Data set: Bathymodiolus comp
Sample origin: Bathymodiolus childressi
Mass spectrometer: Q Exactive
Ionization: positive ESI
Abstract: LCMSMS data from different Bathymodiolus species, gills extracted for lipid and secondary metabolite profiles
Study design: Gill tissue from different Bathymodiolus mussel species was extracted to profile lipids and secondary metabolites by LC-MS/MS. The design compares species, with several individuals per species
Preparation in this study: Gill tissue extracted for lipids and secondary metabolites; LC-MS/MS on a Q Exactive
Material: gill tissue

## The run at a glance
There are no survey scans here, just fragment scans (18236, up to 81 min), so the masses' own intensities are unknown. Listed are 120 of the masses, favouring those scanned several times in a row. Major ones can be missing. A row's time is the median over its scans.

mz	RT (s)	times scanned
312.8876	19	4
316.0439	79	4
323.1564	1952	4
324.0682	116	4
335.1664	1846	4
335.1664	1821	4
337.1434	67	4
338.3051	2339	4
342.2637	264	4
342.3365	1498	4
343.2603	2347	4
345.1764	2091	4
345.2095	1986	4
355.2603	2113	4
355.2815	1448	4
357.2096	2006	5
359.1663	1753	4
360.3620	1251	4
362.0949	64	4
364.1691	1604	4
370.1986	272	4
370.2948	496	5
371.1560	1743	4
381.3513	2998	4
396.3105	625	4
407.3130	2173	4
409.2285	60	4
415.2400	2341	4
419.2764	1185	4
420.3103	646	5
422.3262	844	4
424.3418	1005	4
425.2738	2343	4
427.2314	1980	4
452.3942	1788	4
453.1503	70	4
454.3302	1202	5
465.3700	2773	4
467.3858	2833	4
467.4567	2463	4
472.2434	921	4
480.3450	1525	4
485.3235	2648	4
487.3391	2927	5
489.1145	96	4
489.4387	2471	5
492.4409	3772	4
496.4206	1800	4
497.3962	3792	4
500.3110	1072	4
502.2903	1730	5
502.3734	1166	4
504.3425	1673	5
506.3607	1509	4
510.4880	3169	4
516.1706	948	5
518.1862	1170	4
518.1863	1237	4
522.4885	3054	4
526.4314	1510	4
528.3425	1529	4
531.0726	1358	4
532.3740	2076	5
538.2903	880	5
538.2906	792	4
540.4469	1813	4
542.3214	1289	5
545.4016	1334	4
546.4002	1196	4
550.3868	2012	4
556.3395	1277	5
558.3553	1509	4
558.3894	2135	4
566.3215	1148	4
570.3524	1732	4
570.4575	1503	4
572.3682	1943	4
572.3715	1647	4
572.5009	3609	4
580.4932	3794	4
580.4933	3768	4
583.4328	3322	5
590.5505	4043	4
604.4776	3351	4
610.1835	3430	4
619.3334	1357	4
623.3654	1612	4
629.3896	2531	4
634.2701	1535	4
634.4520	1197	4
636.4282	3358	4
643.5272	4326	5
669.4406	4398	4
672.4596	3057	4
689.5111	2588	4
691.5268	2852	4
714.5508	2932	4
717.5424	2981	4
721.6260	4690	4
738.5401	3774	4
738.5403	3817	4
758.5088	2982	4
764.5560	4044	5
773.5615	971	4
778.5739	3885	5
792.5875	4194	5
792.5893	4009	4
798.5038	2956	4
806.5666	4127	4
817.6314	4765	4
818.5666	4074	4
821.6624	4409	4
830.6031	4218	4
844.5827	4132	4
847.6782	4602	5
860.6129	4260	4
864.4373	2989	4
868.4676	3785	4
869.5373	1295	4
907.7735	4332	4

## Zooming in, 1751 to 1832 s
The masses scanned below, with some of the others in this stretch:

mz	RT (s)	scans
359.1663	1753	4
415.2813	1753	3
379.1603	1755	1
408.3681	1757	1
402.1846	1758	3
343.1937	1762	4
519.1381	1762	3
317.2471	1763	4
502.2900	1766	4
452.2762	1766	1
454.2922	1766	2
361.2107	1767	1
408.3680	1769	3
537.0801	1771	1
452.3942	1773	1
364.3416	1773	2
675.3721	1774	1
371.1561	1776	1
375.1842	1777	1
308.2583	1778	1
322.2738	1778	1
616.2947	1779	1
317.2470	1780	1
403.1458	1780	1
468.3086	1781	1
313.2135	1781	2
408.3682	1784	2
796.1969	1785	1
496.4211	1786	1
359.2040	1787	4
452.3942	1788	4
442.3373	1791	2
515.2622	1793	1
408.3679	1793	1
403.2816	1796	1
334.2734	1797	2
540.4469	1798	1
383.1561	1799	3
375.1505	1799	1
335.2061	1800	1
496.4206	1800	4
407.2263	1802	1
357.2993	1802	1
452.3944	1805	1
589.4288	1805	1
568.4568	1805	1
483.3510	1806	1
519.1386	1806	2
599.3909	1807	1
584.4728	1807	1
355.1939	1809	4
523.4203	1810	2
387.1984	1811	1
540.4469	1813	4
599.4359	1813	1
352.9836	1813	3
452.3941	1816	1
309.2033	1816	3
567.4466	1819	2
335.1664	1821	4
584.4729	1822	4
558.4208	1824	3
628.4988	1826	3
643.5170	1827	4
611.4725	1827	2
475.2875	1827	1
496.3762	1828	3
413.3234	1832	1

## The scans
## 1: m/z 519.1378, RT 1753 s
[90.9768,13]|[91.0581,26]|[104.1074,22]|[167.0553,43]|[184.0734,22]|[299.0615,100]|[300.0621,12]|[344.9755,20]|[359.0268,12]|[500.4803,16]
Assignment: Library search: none. No confident formula. By mass alone: 104.1074 C5H14NO+.

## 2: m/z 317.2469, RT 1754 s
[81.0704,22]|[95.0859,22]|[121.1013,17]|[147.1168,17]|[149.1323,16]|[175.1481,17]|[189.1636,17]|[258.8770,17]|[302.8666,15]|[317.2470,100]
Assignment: The ion is C21H33O2+. Confidence 1.00.
Peak assignments:
  81.0704 C6H9+
  95.0859 C7H11+
  121.1013 C9H13+
  147.1168 C11H15+
  149.1323 C11H17+
  175.1481 C13H19+
  189.1636 C14H21+
  317.2470 precursor

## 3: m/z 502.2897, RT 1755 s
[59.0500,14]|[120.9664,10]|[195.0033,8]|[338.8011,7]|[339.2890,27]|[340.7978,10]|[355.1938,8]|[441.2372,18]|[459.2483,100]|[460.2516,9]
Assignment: Likely formula C23H46NO7P ([M+Na]+, ion C23H46NNaO7P+). Confidence 0.99.
Peak assignments:
  59.0500 C3H7O+
  195.0033 C3H9NaO6P+
  339.2890 C19H40NaO3+
  459.2483 C21H41NaO7P+

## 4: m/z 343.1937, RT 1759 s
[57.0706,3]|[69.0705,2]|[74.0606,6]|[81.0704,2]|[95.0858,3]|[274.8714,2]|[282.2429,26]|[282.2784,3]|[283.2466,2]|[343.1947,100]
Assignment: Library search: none. No confident formula. By mass alone: 95.0858 C7H11+, 81.0704 C6H9+, 74.0606 C3H8NO+, 69.0705 C5H9+.

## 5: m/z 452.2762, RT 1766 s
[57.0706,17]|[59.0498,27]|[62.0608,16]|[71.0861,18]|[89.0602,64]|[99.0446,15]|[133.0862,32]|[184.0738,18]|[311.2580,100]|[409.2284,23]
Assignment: The ion is C21H43NO7P+. Confidence 0.99.
Peak assignments:
  57.0706 C4H9+
  59.0498 C3H7O+
  62.0608 C2H8NO+
  71.0861 C5H11+
  89.0602 C4H9O2+
  99.0446 C5H7O2+
  133.0862 C6H13O3+
  184.0738 C5H15NO4P+
  311.2580 C19H35O3+

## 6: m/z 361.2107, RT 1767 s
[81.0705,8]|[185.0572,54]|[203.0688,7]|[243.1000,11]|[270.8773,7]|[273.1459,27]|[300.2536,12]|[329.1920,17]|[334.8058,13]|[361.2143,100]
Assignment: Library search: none. No confident formula. By mass alone: 81.0705 C6H9+.

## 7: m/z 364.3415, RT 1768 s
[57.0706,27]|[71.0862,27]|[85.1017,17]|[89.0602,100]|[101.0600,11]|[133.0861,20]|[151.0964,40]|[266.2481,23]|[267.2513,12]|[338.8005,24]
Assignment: The ion is C20H46NO4+. Confidence 0.99.
Peak assignments:
  57.0706 C4H9+
  71.0862 C5H11+
  85.1017 C6H13+
  101.0600 C5H9O2+
  151.0964 C6H15O4+
  266.2481 C17H32NO+

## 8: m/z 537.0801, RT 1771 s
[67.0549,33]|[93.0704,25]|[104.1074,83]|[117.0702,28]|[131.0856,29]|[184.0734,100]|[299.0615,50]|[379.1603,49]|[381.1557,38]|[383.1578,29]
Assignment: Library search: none. No confident formula. By mass alone: 131.0856 C10H11+, 117.0702 C9H9+, 104.1074 C5H14NO+, 93.0704 C7H9+, 67.0549 C5H7+.

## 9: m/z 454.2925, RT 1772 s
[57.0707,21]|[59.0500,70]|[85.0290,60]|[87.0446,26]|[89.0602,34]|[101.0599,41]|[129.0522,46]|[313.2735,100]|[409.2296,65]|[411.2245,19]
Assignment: The ion is C21H45NO7P+. Confidence 0.96. Likely class: Glycerophospholipids.
Peak assignments:
  57.0707 C4H9+
  59.0500 C3H7O+
  85.0290 C4H5O2+
  87.0446 C4H7O2+
  89.0602 C4H9O2+
  101.0599 C5H9O2+

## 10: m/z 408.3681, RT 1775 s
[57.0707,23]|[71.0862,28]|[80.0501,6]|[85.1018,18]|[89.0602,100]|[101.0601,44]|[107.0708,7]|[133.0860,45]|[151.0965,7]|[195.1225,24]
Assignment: Likely formula C22H46O5 ([M+NH4]+, ion C22H50NO5+). Confidence 0.91.
Chance of each structure for C22H46O5 [M+NH4]+:
  2-[2-[2-(2-tetradecoxyethoxy)ethoxy]ethoxy]ethanol, CCCCCCCCCCCCCCOCCOCCOCCOCCO: 45%
  other: 55%
Peak assignments:
  57.0707 C4H9+
  71.0862 C5H11+
  85.1018 C6H13+
  101.0601 C5H9O2+
  107.0708 C4H11O3+
  151.0965 C6H15O4+
  195.1225 C8H19O5+

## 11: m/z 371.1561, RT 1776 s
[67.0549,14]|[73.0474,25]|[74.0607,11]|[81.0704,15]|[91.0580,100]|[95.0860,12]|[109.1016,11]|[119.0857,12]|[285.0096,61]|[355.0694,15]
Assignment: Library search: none. No confident formula. By mass alone: 119.0857 C9H11+, 109.1016 C8H13+, 95.0860 C7H11+, 81.0704 C6H9+, 74.0607 C3H8NO+, 67.0549 C5H7+.

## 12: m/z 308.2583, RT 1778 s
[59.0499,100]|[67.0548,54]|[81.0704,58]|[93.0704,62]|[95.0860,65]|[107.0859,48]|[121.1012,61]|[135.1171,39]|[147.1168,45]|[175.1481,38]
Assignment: The ion is C19H34NO2+. Confidence 1.00.
Peak assignments:
  59.0499 C3H7O+
  67.0548 C5H7+
  81.0704 C6H9+
  93.0704 C7H9+
  95.0860 C7H11+
  107.0859 C8H11+
  121.1012 C9H13+
  135.1171 C10H15+
  147.1168 C11H15+
  175.1481 C13H19+

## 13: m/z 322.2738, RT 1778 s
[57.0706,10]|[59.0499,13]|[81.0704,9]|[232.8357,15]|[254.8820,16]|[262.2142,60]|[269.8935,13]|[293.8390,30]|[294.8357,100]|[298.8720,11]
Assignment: Likely formula C20H32O2 ([M+NH4]+, ion C20H36NO2+). Much of the strong signal is not assigned to this ion.

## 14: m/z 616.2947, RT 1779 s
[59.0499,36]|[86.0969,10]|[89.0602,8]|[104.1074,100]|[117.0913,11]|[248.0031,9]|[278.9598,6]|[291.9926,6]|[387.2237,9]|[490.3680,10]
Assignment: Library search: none. No confident formula. By mass alone: 117.0913 C6H13O2+, 104.1074 C5H14NO+, 89.0602 C4H9O2+, 86.0969 C5H12N+.

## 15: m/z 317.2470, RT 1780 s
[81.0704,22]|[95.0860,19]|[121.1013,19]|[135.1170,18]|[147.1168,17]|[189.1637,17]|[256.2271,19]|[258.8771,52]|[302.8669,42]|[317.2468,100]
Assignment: The ion is C21H33O2+. Confidence 0.98.
Peak assignments:
  81.0704 C6H9+
  95.0860 C7H11+
  121.1013 C9H13+
  135.1170 C10H15+
  147.1168 C11H15+
  189.1637 C14H21+
  317.2468 precursor

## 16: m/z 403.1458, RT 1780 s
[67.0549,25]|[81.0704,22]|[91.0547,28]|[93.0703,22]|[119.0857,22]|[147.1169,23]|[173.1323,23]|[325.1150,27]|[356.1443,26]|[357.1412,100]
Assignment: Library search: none. No confident formula. Losses from the precursor: CH2O2 to 357.1412. By mass alone: 147.1169 C11H15+, 119.0857 C9H11+, 93.0703 C7H9+, 91.0547 C7H7+, 81.0704 C6H9+, 67.0549 C5H7+.

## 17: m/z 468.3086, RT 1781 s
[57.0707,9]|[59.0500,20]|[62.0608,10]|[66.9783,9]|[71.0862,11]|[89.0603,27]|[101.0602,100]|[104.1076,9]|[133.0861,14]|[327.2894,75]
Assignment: Level 3: LPE 17:0 | C22H46NO7P | [M+H]+.
Peak assignments:
  57.0707 C4H9+
  59.0500 C3H7O+
  62.0608 C2H8NO+
  71.0862 C5H11+
  89.0603 C4H9O2+
  101.0602 C5H9O2+
  133.0861 C6H13O3+
  327.2894 C20H39O3+

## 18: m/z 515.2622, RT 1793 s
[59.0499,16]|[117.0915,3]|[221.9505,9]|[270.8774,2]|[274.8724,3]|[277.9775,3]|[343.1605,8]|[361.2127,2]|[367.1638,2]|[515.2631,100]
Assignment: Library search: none. No confident formula. By mass alone: 117.0915 C6H13O2+.

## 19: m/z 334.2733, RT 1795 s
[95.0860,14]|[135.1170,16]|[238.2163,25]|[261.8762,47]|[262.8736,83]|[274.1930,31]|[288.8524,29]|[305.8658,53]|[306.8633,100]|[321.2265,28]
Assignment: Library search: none. No confident formula. By mass alone: 135.1170 C10H15+, 95.0860 C7H11+.

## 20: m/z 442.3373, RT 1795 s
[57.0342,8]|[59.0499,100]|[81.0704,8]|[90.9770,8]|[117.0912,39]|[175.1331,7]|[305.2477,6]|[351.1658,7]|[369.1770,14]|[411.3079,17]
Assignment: Likely PPG (7), CC(O)COC(C)COC(C)COC(C)COC(C)COC(C)COC(C)CO or a close isomer (C21H44O8, [M+NH4]+). Confidence 0.90.
Chance of each structure for C21H44O8 [M+NH4]+:
  PPG (7), CC(O)COC(C)COC(C)COC(C)COC(C)COC(C)COC(C)CO: 33%
  CC(O)COCC(C)OCC(C)OCC(C)OCC(C)OCC(C)OCC(C)O: 6%
  other: 61%
Peak assignments:
  57.0342 C3H5O+
  59.0499 C3H7O+
  81.0704 C6H9+
  117.0912 C6H13O2+
  175.1331 C9H19O3+

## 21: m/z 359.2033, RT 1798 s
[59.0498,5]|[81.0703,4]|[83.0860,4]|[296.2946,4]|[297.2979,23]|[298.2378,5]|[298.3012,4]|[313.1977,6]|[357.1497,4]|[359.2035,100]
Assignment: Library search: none. No confident formula. Losses from the precursor: CH2O2 to 313.1977. By mass alone: 83.0860 C6H11+, 81.0703 C6H9+, 59.0498 C3H7O+.

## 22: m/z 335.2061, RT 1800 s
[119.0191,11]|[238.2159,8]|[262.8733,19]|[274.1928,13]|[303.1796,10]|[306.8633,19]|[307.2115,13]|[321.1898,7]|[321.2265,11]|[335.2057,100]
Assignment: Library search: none. No confident formula. Losses from the precursor: CO to 307.2115.

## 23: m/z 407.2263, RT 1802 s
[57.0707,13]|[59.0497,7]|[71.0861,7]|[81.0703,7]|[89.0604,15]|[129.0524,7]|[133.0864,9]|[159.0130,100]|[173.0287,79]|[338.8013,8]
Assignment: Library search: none. No confident formula. By mass alone: 133.0864 C6H13O3+, 89.0604 C4H9O2+, 81.0703 C6H9+, 71.0861 C5H11+, 59.0497 C3H7O+.

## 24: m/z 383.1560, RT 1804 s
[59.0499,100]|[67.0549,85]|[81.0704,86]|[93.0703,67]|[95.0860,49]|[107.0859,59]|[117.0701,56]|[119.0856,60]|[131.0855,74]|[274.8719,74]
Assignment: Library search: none. No confident formula. Losses from the precursor: C12H20O10 to 59.0499. By mass alone: 131.0855 C10H11+, 119.0856 C9H11+, 117.0701 C9H9+, 107.0859 C8H11+, 95.0860 C7H11+, 93.0703 C7H9+, 81.0704 C6H9+, 67.0549 C5H7+.

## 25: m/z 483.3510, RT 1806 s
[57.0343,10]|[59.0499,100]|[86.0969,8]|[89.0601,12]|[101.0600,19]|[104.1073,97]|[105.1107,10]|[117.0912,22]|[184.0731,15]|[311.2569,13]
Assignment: Likely formula C24H50O9 ([M+H]+, ion C24H51O9+). Confidence 0.86. Likely class: Organooxygen compounds.
Peak assignments:
  57.0343 C3H5O+
  59.0499 C3H7O+
  89.0601 C4H9O2+
  101.0600 C5H9O2+
  117.0912 C6H13O2+

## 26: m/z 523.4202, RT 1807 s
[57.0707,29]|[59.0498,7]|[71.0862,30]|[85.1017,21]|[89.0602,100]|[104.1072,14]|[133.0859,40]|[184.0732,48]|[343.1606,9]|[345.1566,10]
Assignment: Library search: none. No confident formula. By mass alone: 133.0859 C6H13O3+, 104.1072 C5H14NO+, 89.0602 C4H9O2+, 85.1017 C6H13+, 71.0862 C5H11+, 59.0498 C3H7O+.

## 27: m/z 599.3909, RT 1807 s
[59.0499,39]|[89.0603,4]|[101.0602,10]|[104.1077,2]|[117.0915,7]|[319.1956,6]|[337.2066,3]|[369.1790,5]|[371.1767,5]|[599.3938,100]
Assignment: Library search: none. No confident formula. By mass alone: 117.0915 C6H13O2+, 104.1077 C5H14NO+, 101.0602 C5H9O2+, 89.0603 C4H9O2+.

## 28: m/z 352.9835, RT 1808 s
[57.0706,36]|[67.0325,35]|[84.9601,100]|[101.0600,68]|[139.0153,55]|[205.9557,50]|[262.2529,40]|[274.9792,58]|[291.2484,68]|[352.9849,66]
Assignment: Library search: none. No confident formula. By mass alone: 101.0600 C5H9O2+.

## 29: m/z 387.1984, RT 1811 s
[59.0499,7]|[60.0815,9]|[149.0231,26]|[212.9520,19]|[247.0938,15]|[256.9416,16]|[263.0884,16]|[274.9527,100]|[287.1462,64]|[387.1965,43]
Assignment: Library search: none. No confident formula.

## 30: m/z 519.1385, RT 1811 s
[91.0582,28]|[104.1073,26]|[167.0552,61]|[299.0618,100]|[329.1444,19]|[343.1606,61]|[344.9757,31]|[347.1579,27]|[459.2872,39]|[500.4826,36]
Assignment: Likely metal adduct ion. Confidence 0.80.

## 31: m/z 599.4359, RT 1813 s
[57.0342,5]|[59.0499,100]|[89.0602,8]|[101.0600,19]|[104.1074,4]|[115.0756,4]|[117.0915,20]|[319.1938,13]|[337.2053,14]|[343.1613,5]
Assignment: [M+H]+ of C30H62O11; a weak lead is CC(O)COC(C)COC(C)COC(C)COC(C)COCC(C)OCC(C)OCC(C)OCC(C)OCC(C)O or something close to it. Confidence 0.52. Likely class: Organooxygen compounds.
Peak assignments:
  57.0342 C3H5O+
  59.0499 C3H7O+
  89.0602 C4H9O2+
  101.0600 C5H9O2+
  117.0915 C6H13O2+
  343.1613 C13H27O10+

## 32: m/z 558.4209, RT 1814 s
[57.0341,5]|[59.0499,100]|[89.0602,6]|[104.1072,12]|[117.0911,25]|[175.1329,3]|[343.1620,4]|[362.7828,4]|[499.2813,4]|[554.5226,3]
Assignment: Likely PPG (9), CC(O)COC(C)COC(C)COC(C)COC(C)COC(C)COC(C)COC(C)COC(C)CO (C27H56O10, [M+NH4]+). Confidence 0.89. Likely class: Organooxygen compounds.
Chance of each structure for C27H56O10 [M+NH4]+:
  PPG (9), CC(O)COC(C)COC(C)COC(C)COC(C)COC(C)COC(C)COC(C)COC(C)CO: 89%
  other: 11%
Peak assignments:
  57.0341 C3H5O+
  59.0499 C3H7O+
  89.0602 C4H9O2+
  117.0911 C6H13O2+

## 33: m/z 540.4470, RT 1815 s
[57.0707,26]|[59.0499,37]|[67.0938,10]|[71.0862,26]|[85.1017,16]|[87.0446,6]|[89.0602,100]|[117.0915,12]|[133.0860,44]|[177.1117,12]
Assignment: [M+NH4]+ of C28H58O8; a weak lead is CCCCCCCCCCCCCCOCCOCCOCCOCCOCCOCCOCCO or something close to it. Confidence 0.52.
Chance of each structure for C28H58O8 [M+NH4]+:
  CCCCCCCCCCCCCCOCCOCCOCCOCCOCCOCCOCCO: 29%
  CCCCCCCCCCCCOCC(C)OCC(C)OCCOCCOCCOCCOCCO: 17%
  CCCCCCCCCCCCCOCC(C)OCCOCCOCCOCCOCCOCCO: 10%
  other: 44%
Peak assignments:
  57.0707 C4H9+
  59.0499 C3H7O+
  71.0862 C5H11+
  85.1017 C6H13+
  87.0446 C4H7O2+
  117.0915 C6H13O2+

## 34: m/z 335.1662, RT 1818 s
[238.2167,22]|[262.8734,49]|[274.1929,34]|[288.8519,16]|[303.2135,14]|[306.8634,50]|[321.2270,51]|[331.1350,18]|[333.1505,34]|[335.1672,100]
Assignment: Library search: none. No confident formula.

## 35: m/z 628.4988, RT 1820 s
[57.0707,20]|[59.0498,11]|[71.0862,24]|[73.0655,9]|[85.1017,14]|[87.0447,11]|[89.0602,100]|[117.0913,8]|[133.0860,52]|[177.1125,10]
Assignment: Level 3: related to the [M+NH4]+ ion of Polidocanol, CCCCCCCCCCCCOCCOCCOCCOCCOCCOCCOCCOCCOCCO, with +C2H4 (+28.0313 Da). Formula C32H66O10, [M+NH4]+. Reads as C2H4 more (chain two carbons longer, or two methyls). The link is tentative.
Peak assignments:
  57.0707 C4H9+
  71.0862 C5H11+
  73.0655 C4H9O+
  85.1017 C6H13+
  87.0447 C4H7O2+
  89.0602 C4H9O2+
  117.0913 C6H13O2+
  133.0860 C6H13O3+
  177.1125 C8H17O4+

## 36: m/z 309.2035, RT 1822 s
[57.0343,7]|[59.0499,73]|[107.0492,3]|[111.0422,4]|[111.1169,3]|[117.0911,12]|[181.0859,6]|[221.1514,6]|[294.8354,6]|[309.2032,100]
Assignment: [M+Na]+ of C16H30O4; best candidate, uncertain: 2,2,4-Trimethyl-1,3-pentadienol diisobutyrate, CC(C)C(=O)OCC(C)(C)C(OC(=O)C(C)C)C(C)C. Confidence 0.52.
Chance of each structure for C16H30O4 [M+Na]+:
  2,2,4-Trimethyl-1,3-pentadienol diisobutyrate, CC(C)C(=O)OCC(C)(C)C(OC(=O)C(C)C)C(C)C: 52%
  other: 48%
Peak assignments:
  57.0343 C3H5O+
  59.0499 C3H7O+
  111.0422 C4H8NaO2+
  111.1169 C8H15+
  117.0911 C6H13O2+
  221.1514 C12H22NaO2+
  309.2032 precursor

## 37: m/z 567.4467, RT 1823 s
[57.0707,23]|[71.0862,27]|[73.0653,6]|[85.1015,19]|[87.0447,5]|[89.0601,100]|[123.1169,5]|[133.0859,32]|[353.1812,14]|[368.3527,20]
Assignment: Likely formula C30H62O9 ([M+H]+, ion C30H63O9+). Confidence 0.96.
Chance of each structure for C30H62O9 [M+H]+:
  CCCCCCCCCCCCCCOCCOCCOCCOCCOCCOCCOCCOCCO: 51%
  other: 49%
Peak assignments:
  57.0707 C4H9+
  71.0862 C5H11+
  73.0653 C4H9O+
  85.1015 C6H13+
  87.0447 C4H7O2+
  89.0601 C4H9O2+
  123.1169 C9H15+
  133.0859 C6H13O3+

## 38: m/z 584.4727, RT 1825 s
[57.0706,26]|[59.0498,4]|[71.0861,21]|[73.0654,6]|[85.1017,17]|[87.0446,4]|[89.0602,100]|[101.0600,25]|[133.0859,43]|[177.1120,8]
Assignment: Appears at about the same time as scan 37, and together they fit one molecule, C30H62O9, as [M+H]+ there and [M+NH4]+ here. [M+NH4]+ of C30H62O9; a weak lead is CCCCCCCCCCCCCCOCCOCCOCCOCCOCCOCCOCCOCCO or something close to it. Confidence 0.59.
Peak assignments:
  57.0706 C4H9+
  59.0498 C3H7O+
  71.0861 C5H11+
  73.0654 C4H9O+
  85.1017 C6H13+
  87.0446 C4H7O2+
  89.0602 C4H9O2+
  101.0600 C5H9O2+
  133.0859 C6H13O3+
  177.1120 C8H17O4+

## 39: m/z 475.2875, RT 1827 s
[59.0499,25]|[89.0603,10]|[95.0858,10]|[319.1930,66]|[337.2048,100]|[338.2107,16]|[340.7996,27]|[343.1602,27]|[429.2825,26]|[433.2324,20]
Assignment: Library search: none. No confident formula. Losses from the precursor: CH2O2 to 429.2825. By mass alone: 95.0858 C7H11+, 89.0603 C4H9O2+.

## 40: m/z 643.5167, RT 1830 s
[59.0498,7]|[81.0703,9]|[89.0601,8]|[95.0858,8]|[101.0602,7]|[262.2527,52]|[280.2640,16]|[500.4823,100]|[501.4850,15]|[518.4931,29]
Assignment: The ion is C36H72N2O5P+.

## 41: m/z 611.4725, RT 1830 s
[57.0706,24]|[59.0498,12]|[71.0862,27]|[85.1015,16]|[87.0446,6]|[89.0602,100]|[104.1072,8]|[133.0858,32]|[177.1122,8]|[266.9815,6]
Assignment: Comes out with scan 35, and the two masses fit one molecule, C32H66O10, as [M+NH4]+ there and [M+H]+ here. [M+H]+ of C32H66O10; a weak lead is CCCCCCCCCCCCCCOCCOCCOCCOCCOCCOCCOCCOCCOCCO or something close to it. Confidence 0.54.
Peak assignments:
  57.0706 C4H9+
  59.0498 C3H7O+
  71.0862 C5H11+
  85.1015 C6H13+
  87.0446 C4H7O2+
  89.0602 C4H9O2+
  133.0858 C6H13O3+
  177.1122 C8H17O4+

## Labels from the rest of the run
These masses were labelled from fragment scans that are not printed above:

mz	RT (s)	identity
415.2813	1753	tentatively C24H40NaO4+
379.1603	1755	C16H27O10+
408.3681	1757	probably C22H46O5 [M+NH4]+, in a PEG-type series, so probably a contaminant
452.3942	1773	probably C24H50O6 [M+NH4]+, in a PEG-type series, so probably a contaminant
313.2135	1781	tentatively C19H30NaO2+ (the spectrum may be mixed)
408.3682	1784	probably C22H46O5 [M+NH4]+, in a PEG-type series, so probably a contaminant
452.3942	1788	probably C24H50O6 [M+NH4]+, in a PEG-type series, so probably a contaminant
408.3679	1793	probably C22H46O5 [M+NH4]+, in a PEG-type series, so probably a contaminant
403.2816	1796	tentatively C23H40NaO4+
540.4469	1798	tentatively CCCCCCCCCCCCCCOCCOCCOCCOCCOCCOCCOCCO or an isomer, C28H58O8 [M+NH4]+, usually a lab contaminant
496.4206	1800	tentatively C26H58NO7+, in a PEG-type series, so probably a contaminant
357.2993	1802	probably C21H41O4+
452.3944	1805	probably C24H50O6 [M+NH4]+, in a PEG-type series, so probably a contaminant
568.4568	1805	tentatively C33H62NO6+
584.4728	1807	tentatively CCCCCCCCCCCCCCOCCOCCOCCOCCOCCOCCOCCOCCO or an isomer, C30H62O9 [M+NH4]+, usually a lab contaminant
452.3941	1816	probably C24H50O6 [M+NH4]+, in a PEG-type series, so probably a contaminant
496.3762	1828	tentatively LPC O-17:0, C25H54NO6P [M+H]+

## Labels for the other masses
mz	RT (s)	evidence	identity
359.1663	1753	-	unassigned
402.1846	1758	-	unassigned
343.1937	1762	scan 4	unassigned
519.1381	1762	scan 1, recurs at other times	unassigned (perhaps background, or a peak's tail)
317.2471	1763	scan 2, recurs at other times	C21H33O2+ (perhaps background, or a peak's tail)
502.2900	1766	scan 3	probably C23H46NO7P [M+Na]+
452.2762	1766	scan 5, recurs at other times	C21H43NO7P+ (perhaps background, or a peak's tail)
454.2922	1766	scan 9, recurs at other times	C21H45NO7P+ (perhaps background, or a peak's tail)
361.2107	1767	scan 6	unassigned
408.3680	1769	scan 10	probably C22H46O5 [M+NH4]+, in a PEG-type series, so probably a contaminant
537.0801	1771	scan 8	unassigned
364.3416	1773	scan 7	C20H46NO4+, in a PEG-type series, so probably a contaminant
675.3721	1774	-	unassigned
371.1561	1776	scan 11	unassigned
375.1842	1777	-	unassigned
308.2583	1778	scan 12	C19H34NO2+
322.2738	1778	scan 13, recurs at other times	probably C20H32O2 [M+NH4]+ (the spectrum may be mixed) (perhaps background, or a peak's tail)
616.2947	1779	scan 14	unassigned
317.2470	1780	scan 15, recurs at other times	C21H33O2+ (perhaps background, or a peak's tail)
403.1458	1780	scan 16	unassigned
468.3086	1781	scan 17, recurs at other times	LPE 17:0, C22H46NO7P [M+H]+ (perhaps background, or a peak's tail)
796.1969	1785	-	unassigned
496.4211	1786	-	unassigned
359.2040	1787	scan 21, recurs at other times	unassigned (perhaps background, or a peak's tail)
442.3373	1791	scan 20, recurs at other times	likely PPG (7) or an isomer, C21H44O8 [M+NH4]+, usually a lab contaminant (perhaps background, or a peak's tail)
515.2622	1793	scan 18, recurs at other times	unassigned (perhaps background, or a peak's tail)
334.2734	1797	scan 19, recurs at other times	unassigned (perhaps background, or a peak's tail)
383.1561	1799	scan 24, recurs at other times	unassigned (perhaps background, or a peak's tail)
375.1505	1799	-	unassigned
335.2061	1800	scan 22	unassigned
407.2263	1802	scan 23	unassigned
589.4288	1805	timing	probably [M+Na]+ of the molecule that gives 584.4728 (tentatively CCCCCCCCCCCCCCOCCOCCOCCOCCOCCOCCOCCOCCO or an isomer), usually a lab contaminant
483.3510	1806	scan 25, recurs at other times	probably C24H50O9 [M+H]+ (perhaps background, or a peak's tail)
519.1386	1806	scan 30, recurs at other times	probably a metal adduct ion (perhaps background, or a peak's tail)
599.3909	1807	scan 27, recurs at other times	unassigned (perhaps background, or a peak's tail)
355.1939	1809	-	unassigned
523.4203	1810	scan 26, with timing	probably [M+H]+ of the molecule that gives 540.4469 (tentatively CCCCCCCCCCCCCCOCCOCCOCCOCCOCCOCCOCCO or an isomer), usually a lab contaminant
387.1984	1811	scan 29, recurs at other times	unassigned (perhaps background, or a peak's tail)
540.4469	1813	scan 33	tentatively CCCCCCCCCCCCCCOCCOCCOCCOCCOCCOCCOCCO or an isomer, C28H58O8 [M+NH4]+, usually a lab contaminant
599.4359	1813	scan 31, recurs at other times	tentatively CC(O)COC(C)COC(C)COC(C)COC(C)COCC(C)OCC(C)OCC(C)OCC(C)OCC(C)O or an isomer, C30H62O11 [M+H]+, usually a lab contaminant (perhaps background, or a peak's tail)
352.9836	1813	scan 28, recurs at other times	unassigned (perhaps background, or a peak's tail)
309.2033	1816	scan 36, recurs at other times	tentatively 2,2,4-Trimethyl-1,3-pentadienol diisobutyrate, C16H30O4 [M+Na]+, usually a lab contaminant (perhaps background, or a peak's tail)
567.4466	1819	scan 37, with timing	probably [M+H]+ of the molecule that gives 584.4729 (tentatively CCCCCCCCCCCCCCOCCOCCOCCOCCOCCOCCOCCOCCO or an isomer), usually a lab contaminant
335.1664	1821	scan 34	unassigned
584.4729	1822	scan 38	tentatively CCCCCCCCCCCCCCOCCOCCOCCOCCOCCOCCOCCOCCO or an isomer, C30H62O9 [M+NH4]+, usually a lab contaminant
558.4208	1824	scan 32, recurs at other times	likely PPG (9), C27H56O10 [M+NH4]+, usually a lab contaminant (perhaps background, or a peak's tail)
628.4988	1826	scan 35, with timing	probably [M+NH4]+ of the molecule that gives 611.4725 (tentatively CCCCCCCCCCCCCCOCCOCCOCCOCCOCCOCCOCCOCCOCCO or an isomer), usually a lab contaminant
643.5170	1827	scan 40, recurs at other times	probably C36H72N2O5P+ (perhaps background, or a peak's tail)
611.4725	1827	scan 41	tentatively CCCCCCCCCCCCCCOCCOCCOCCOCCOCCOCCOCCOCCOCCO or an isomer, C32H66O10 [M+H]+, usually a lab contaminant
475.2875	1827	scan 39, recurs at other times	unassigned (perhaps background, or a peak's tail)
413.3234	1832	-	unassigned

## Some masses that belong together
- At 1807 s, 2 masses probably come from one molecule, tentatively CCCCCCCCCCCCCCOCCOCCOCCOCCOCCOCCOCCOCCO or an isomer (C30H62O9), usually a lab contaminant: 584.4728 [M+NH4]+ and 589.4288 [M+Na]+.
- At 1813 s, 2 masses probably come from one molecule, tentatively CCCCCCCCCCCCCCOCCOCCOCCOCCOCCOCCOCCO or an isomer (C28H58O8), usually a lab contaminant: 540.4469 [M+NH4]+ and 523.4203 [M+H]+.
- At 1822 s, 2 masses probably come from one molecule, tentatively CCCCCCCCCCCCCCOCCOCCOCCOCCOCCOCCOCCOCCO or an isomer (C30H62O9), usually a lab contaminant: 584.4729 [M+NH4]+ and 567.4466 [M+H]+.
- At 1827 s, 2 masses probably come from one molecule, tentatively CCCCCCCCCCCCCCOCCOCCOCCOCCOCCOCCOCCOCCOCCO or an isomer (C32H66O10), usually a lab contaminant: 611.4725 [M+H]+ and 628.4988 [M+NH4]+.